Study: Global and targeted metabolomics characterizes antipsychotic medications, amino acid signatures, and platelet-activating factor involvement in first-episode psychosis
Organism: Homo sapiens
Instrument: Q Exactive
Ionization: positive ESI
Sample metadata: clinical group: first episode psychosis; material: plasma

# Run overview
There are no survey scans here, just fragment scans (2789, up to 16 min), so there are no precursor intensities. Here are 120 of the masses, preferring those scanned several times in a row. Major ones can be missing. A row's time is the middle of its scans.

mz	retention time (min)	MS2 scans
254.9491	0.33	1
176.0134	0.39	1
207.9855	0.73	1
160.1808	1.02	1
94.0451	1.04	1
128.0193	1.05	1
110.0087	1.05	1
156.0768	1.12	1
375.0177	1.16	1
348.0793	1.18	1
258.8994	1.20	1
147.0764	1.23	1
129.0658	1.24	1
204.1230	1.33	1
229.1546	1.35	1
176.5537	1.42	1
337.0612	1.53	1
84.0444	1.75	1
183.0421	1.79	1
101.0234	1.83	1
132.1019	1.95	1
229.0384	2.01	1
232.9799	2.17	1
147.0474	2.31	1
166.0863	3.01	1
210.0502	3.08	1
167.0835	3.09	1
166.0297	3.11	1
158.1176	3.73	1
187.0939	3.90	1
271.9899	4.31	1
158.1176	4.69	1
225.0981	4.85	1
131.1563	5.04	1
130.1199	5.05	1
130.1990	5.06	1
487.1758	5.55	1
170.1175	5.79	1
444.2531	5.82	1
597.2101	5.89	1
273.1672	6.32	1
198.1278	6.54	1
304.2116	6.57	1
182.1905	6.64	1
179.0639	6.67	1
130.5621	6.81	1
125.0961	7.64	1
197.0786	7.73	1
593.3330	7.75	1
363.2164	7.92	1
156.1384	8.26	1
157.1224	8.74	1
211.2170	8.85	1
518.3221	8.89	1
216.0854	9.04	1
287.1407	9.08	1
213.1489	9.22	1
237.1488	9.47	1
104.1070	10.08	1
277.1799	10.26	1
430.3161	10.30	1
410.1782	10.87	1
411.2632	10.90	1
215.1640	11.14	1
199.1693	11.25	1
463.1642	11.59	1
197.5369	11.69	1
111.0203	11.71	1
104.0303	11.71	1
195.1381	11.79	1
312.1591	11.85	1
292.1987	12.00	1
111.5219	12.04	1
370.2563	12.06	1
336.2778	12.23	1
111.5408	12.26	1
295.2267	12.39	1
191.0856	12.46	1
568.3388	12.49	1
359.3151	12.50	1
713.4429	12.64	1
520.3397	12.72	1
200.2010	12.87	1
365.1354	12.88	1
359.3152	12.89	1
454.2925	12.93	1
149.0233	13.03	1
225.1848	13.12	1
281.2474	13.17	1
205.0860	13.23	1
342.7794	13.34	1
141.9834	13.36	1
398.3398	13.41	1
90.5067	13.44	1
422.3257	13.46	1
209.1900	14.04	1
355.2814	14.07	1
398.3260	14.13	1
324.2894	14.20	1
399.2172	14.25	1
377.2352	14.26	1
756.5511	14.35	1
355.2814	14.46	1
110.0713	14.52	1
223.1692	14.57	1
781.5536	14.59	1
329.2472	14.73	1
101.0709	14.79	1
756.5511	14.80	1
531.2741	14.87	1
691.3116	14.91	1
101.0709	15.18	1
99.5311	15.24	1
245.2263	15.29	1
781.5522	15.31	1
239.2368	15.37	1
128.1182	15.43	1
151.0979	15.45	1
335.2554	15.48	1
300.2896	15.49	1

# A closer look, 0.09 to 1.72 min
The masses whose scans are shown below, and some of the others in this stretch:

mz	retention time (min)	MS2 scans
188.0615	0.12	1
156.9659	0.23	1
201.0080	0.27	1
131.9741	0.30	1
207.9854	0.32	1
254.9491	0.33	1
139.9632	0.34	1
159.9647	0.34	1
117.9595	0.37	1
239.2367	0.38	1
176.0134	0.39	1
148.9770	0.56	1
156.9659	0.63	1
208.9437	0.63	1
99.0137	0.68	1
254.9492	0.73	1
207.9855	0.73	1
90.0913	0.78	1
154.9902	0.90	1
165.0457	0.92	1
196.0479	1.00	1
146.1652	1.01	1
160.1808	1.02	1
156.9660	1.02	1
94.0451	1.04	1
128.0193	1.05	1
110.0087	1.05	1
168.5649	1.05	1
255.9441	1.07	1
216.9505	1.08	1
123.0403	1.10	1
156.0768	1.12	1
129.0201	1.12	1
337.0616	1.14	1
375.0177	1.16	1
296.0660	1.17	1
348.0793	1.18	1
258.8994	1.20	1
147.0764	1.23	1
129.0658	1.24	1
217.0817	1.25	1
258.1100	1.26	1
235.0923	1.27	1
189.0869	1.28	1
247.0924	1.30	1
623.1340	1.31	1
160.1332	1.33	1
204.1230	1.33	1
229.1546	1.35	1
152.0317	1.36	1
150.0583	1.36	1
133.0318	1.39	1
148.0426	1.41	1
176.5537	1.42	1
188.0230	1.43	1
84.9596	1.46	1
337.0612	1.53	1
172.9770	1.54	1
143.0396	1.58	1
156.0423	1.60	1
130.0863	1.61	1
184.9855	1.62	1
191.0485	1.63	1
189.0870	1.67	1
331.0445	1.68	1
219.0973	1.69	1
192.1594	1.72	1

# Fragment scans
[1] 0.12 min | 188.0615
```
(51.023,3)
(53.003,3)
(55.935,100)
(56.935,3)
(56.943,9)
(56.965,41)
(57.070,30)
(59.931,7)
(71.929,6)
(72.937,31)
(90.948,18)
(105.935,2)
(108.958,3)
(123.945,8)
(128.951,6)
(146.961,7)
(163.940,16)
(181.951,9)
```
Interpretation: Likely inorganic or metal-containing ion.

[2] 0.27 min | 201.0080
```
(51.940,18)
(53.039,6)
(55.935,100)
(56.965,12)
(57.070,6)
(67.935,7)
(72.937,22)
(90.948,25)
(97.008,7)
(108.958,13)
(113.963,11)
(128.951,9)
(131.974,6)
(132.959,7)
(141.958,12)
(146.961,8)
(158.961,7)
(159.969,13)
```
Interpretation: Likely inorganic or metal-containing ion.

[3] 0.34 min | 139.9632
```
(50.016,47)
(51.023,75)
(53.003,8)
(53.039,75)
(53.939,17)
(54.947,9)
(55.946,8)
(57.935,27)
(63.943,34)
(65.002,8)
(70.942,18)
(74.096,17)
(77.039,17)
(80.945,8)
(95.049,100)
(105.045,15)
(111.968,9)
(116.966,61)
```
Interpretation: Likely inorganic or metal-containing ion. This scan alone may not settle the call.

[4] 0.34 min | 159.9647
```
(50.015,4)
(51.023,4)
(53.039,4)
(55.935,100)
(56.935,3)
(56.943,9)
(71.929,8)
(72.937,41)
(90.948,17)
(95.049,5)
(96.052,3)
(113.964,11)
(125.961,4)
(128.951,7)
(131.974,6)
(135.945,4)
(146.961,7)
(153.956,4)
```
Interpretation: Likely inorganic or metal-containing ion.

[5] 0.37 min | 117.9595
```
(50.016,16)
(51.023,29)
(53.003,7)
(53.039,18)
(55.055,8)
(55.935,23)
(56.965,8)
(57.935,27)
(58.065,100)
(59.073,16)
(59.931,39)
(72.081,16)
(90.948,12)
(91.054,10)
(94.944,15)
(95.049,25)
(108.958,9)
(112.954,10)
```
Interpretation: Precursor loses HCN to 90.948.

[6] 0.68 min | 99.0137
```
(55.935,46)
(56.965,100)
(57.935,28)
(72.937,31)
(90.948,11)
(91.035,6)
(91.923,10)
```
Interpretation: Likely inorganic or metal-containing ion.

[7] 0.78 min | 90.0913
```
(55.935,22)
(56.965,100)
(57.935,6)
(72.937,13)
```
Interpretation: Ion formula probably C4H12NO+. This ion alone may not settle the call. Some main peaks are unassigned, so the spectrum may be mixed.

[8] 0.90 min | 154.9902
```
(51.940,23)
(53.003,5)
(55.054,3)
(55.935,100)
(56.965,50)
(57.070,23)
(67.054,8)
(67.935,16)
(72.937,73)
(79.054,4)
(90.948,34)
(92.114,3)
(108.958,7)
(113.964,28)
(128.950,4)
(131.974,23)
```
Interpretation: Likely inorganic or metal-containing ion.

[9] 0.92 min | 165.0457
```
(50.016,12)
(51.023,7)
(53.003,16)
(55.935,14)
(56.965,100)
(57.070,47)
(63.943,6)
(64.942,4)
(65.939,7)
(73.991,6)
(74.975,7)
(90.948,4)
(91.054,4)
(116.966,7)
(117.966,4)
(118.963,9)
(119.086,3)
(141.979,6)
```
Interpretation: Small ions: 51.023 C4H3+.

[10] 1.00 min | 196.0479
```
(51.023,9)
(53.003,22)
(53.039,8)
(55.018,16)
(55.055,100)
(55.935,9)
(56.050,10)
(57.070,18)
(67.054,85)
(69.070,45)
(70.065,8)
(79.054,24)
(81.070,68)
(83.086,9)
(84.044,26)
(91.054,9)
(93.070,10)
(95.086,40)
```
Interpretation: Small ions: 91.054 C7H7+, 84.044 C4H6NO+, 56.050 C3H6N+, 55.018 C3H3O+, 53.039 C4H5+, 51.023 C4H3+. Commonly read as 84.044 (glutamate or glutamine fragment), though other structures fit.

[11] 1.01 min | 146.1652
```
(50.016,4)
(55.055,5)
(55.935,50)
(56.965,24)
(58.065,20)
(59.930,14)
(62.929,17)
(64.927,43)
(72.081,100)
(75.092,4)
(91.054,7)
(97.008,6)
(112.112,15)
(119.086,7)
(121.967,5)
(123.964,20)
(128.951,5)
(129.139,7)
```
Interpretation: Likely spermidine, NCCCCNCCCN (C7H19N3, [M+H]+). Some main peaks are unassigned, so the spectrum may be mixed.

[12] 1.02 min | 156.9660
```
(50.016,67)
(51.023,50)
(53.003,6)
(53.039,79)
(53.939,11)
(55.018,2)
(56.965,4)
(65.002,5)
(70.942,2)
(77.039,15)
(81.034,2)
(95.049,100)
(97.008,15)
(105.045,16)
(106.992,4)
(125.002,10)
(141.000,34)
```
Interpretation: No annotation.

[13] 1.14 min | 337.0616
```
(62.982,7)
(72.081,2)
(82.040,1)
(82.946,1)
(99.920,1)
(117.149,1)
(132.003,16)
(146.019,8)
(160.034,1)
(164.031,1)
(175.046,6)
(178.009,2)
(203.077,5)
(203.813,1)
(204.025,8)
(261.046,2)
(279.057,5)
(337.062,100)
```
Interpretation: Small ions: 82.040 C3H4N3+, 72.081 C4H10N+.

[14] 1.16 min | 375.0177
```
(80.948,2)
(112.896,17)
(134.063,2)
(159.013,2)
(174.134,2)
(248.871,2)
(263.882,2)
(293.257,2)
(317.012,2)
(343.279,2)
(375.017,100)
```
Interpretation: Likely inorganic or metal-containing ion. This scan alone may not settle the call.

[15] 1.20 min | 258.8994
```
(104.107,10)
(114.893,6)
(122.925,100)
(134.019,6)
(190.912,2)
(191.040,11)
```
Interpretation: Probably not a sample metabolite as such: salt cluster ion, C3H3O6Na2K2+.

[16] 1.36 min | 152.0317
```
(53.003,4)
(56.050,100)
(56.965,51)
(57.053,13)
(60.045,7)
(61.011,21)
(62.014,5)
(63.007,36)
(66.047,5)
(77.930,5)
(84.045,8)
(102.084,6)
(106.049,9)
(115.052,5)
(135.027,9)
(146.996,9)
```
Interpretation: Ion formula probably C5H7NNaO3+. This ion alone may not settle the call.

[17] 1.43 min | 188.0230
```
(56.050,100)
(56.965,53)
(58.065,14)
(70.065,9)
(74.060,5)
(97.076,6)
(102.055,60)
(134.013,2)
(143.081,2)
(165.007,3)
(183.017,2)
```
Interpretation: Small ions: 56.050 C3H6N+.

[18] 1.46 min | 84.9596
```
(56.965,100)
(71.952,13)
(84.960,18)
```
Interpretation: Likely inorganic or metal-containing ion.

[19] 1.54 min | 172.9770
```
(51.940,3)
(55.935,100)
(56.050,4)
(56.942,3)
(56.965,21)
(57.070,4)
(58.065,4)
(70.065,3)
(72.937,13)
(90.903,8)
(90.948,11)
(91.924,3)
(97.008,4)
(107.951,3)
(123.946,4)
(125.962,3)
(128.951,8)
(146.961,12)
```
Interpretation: Likely inorganic or metal-containing ion.

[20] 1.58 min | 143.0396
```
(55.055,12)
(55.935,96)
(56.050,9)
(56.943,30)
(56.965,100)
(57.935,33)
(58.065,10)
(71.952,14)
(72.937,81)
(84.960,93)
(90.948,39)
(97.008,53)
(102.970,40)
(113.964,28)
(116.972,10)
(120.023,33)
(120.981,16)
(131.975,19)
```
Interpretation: Small ions: 56.050 C3H6N+.

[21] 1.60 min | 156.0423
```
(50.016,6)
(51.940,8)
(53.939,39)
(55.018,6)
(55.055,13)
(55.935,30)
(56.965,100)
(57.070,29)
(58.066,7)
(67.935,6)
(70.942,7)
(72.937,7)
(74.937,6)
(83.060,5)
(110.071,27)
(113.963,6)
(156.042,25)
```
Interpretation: Small ions: 58.066 C3H8N+, 55.018 C3H3O+.

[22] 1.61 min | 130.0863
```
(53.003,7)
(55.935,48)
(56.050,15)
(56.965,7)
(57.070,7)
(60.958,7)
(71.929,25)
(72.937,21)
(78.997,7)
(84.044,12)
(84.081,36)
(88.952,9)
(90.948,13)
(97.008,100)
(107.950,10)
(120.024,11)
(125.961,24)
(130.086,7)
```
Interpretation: Ion formula probably C6H12NO2+. Some main peaks are unassigned, so the spectrum may be mixed.

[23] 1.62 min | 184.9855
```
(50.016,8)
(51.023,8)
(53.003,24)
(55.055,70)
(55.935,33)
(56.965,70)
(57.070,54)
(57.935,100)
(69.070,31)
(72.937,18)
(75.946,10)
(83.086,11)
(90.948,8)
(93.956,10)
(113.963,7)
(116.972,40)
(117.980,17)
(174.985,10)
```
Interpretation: Likely inorganic or metal-containing ion.

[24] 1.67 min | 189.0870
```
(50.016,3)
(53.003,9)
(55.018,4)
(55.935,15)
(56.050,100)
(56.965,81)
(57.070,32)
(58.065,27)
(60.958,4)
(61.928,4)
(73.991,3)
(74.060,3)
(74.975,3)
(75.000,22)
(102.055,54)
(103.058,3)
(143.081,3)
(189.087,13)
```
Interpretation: Ion C7H13N2O4+, likely [M+H]+ of C7H12N2O4; structure open. This scan alone may not settle the call.
Peaks:
53.003 C3HO+
56.050 C3H6N+
57.070 C4H9+
58.065 C3H8N+
102.055 C4H8NO2+
189.087 C7H13N2O4+ precursor
Structure candidates for C7H12N2O4 [M+H]+, most likely first:
2-[3-(carboxymethyl)imidazolidin-1-yl]acetic acid, O=C(O)CN1CCN(CC(=O)O)C1, p=25%
not listed, p=75%

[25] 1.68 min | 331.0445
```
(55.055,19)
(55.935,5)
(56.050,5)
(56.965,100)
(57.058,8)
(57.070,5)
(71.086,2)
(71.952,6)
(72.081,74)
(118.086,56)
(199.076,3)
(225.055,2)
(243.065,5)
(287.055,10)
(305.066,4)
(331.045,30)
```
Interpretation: Precursor loses CO2 to 287.055. Small ions: 118.086 C5H12NO2+, 72.081 C4H10N+, 57.070 C4H9+, 55.055 C4H7+.

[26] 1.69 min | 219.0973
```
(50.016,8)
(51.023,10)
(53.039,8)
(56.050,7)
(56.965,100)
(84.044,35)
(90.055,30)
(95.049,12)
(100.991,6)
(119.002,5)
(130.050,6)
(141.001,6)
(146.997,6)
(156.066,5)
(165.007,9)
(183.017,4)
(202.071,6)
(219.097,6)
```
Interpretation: Ion C8H15N2O5+, likely [M+H]+ of C8H14N2O5; structure open. Some main peaks are unassigned, so the spectrum may be mixed.

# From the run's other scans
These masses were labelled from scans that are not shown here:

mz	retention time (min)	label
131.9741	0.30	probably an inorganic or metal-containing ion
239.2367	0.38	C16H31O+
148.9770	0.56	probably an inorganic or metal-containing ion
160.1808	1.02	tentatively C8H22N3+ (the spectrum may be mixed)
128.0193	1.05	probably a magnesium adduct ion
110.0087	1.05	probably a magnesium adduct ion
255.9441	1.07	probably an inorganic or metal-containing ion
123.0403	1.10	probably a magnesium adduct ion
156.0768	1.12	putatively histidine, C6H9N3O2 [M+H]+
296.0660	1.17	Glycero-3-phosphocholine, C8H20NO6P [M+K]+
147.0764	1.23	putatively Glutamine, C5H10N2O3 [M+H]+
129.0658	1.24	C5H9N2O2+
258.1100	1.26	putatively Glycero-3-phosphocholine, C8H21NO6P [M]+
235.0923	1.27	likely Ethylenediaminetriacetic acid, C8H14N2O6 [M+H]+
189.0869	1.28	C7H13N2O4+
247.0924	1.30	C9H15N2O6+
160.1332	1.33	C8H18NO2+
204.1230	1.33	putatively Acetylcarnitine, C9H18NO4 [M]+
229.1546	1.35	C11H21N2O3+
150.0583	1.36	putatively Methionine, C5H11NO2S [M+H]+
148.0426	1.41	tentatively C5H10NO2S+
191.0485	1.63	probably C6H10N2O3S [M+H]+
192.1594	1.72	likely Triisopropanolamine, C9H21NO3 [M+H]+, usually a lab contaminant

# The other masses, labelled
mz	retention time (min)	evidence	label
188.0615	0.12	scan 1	probably an inorganic or metal-containing ion
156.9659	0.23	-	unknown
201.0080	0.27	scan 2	probably an inorganic or metal-containing ion
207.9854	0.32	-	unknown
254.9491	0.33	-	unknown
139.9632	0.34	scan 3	probably an inorganic or metal-containing ion
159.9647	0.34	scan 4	probably an inorganic or metal-containing ion
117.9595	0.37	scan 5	unknown
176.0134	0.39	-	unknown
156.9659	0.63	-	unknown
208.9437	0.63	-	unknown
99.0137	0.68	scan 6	probably an inorganic or metal-containing ion
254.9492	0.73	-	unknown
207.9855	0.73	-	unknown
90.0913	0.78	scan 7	tentatively C4H12NO+ (the spectrum may be mixed)
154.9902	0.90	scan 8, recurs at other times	probably an inorganic or metal-containing ion (perhaps background, or a peak's tail)
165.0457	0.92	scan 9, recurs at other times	unknown (perhaps background, or a peak's tail)
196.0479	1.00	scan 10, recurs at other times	unknown (perhaps background, or a peak's tail)
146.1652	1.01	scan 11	likely spermidine, C7H19N3 [M+H]+ (the spectrum may be mixed)
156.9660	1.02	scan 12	unknown
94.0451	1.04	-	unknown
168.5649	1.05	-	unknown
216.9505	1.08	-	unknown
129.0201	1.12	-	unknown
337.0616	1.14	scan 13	unknown
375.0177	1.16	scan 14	probably an inorganic or metal-containing ion
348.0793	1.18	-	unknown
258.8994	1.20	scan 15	probably a salt cluster ion
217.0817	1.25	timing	probably [M+H-H2O]+ of the molecule that gives 235.0923 (likely Ethylenediaminetriacetic acid)
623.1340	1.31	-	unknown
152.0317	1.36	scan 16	tentatively C5H7NNaO3+
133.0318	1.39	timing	probably [M+H-NH3]+ of the molecule that gives 150.0583 (putatively Methionine)
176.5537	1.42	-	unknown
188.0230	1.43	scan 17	unknown
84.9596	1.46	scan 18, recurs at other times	probably an inorganic or metal-containing ion (perhaps background, or a peak's tail)
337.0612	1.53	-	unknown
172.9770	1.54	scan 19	probably an inorganic or metal-containing ion
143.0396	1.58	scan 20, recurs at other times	unknown (perhaps background, or a peak's tail)
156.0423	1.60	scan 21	unknown
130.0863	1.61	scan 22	tentatively C6H12NO2+ (the spectrum may be mixed)
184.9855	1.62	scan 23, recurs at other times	probably an inorganic or metal-containing ion (perhaps background, or a peak's tail)
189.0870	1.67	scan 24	probably C7H12N2O4 [M+H]+
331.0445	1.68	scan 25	unknown
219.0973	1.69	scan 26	probably C8H14N2O5 [M+H]+ (the spectrum may be mixed)

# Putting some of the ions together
- At 1.27 min, 2 masses probably come from one molecule, likely Ethylenediaminetriacetic acid (C8H14N2O6): 235.0923 [M+H]+ and 217.0817 [M+H-H2O]+.
- At 1.36 min, 2 masses probably come from one molecule, putatively Methionine (C5H11NO2S): 150.0583 [M+H]+ and 133.0318 [M+H-NH3]+.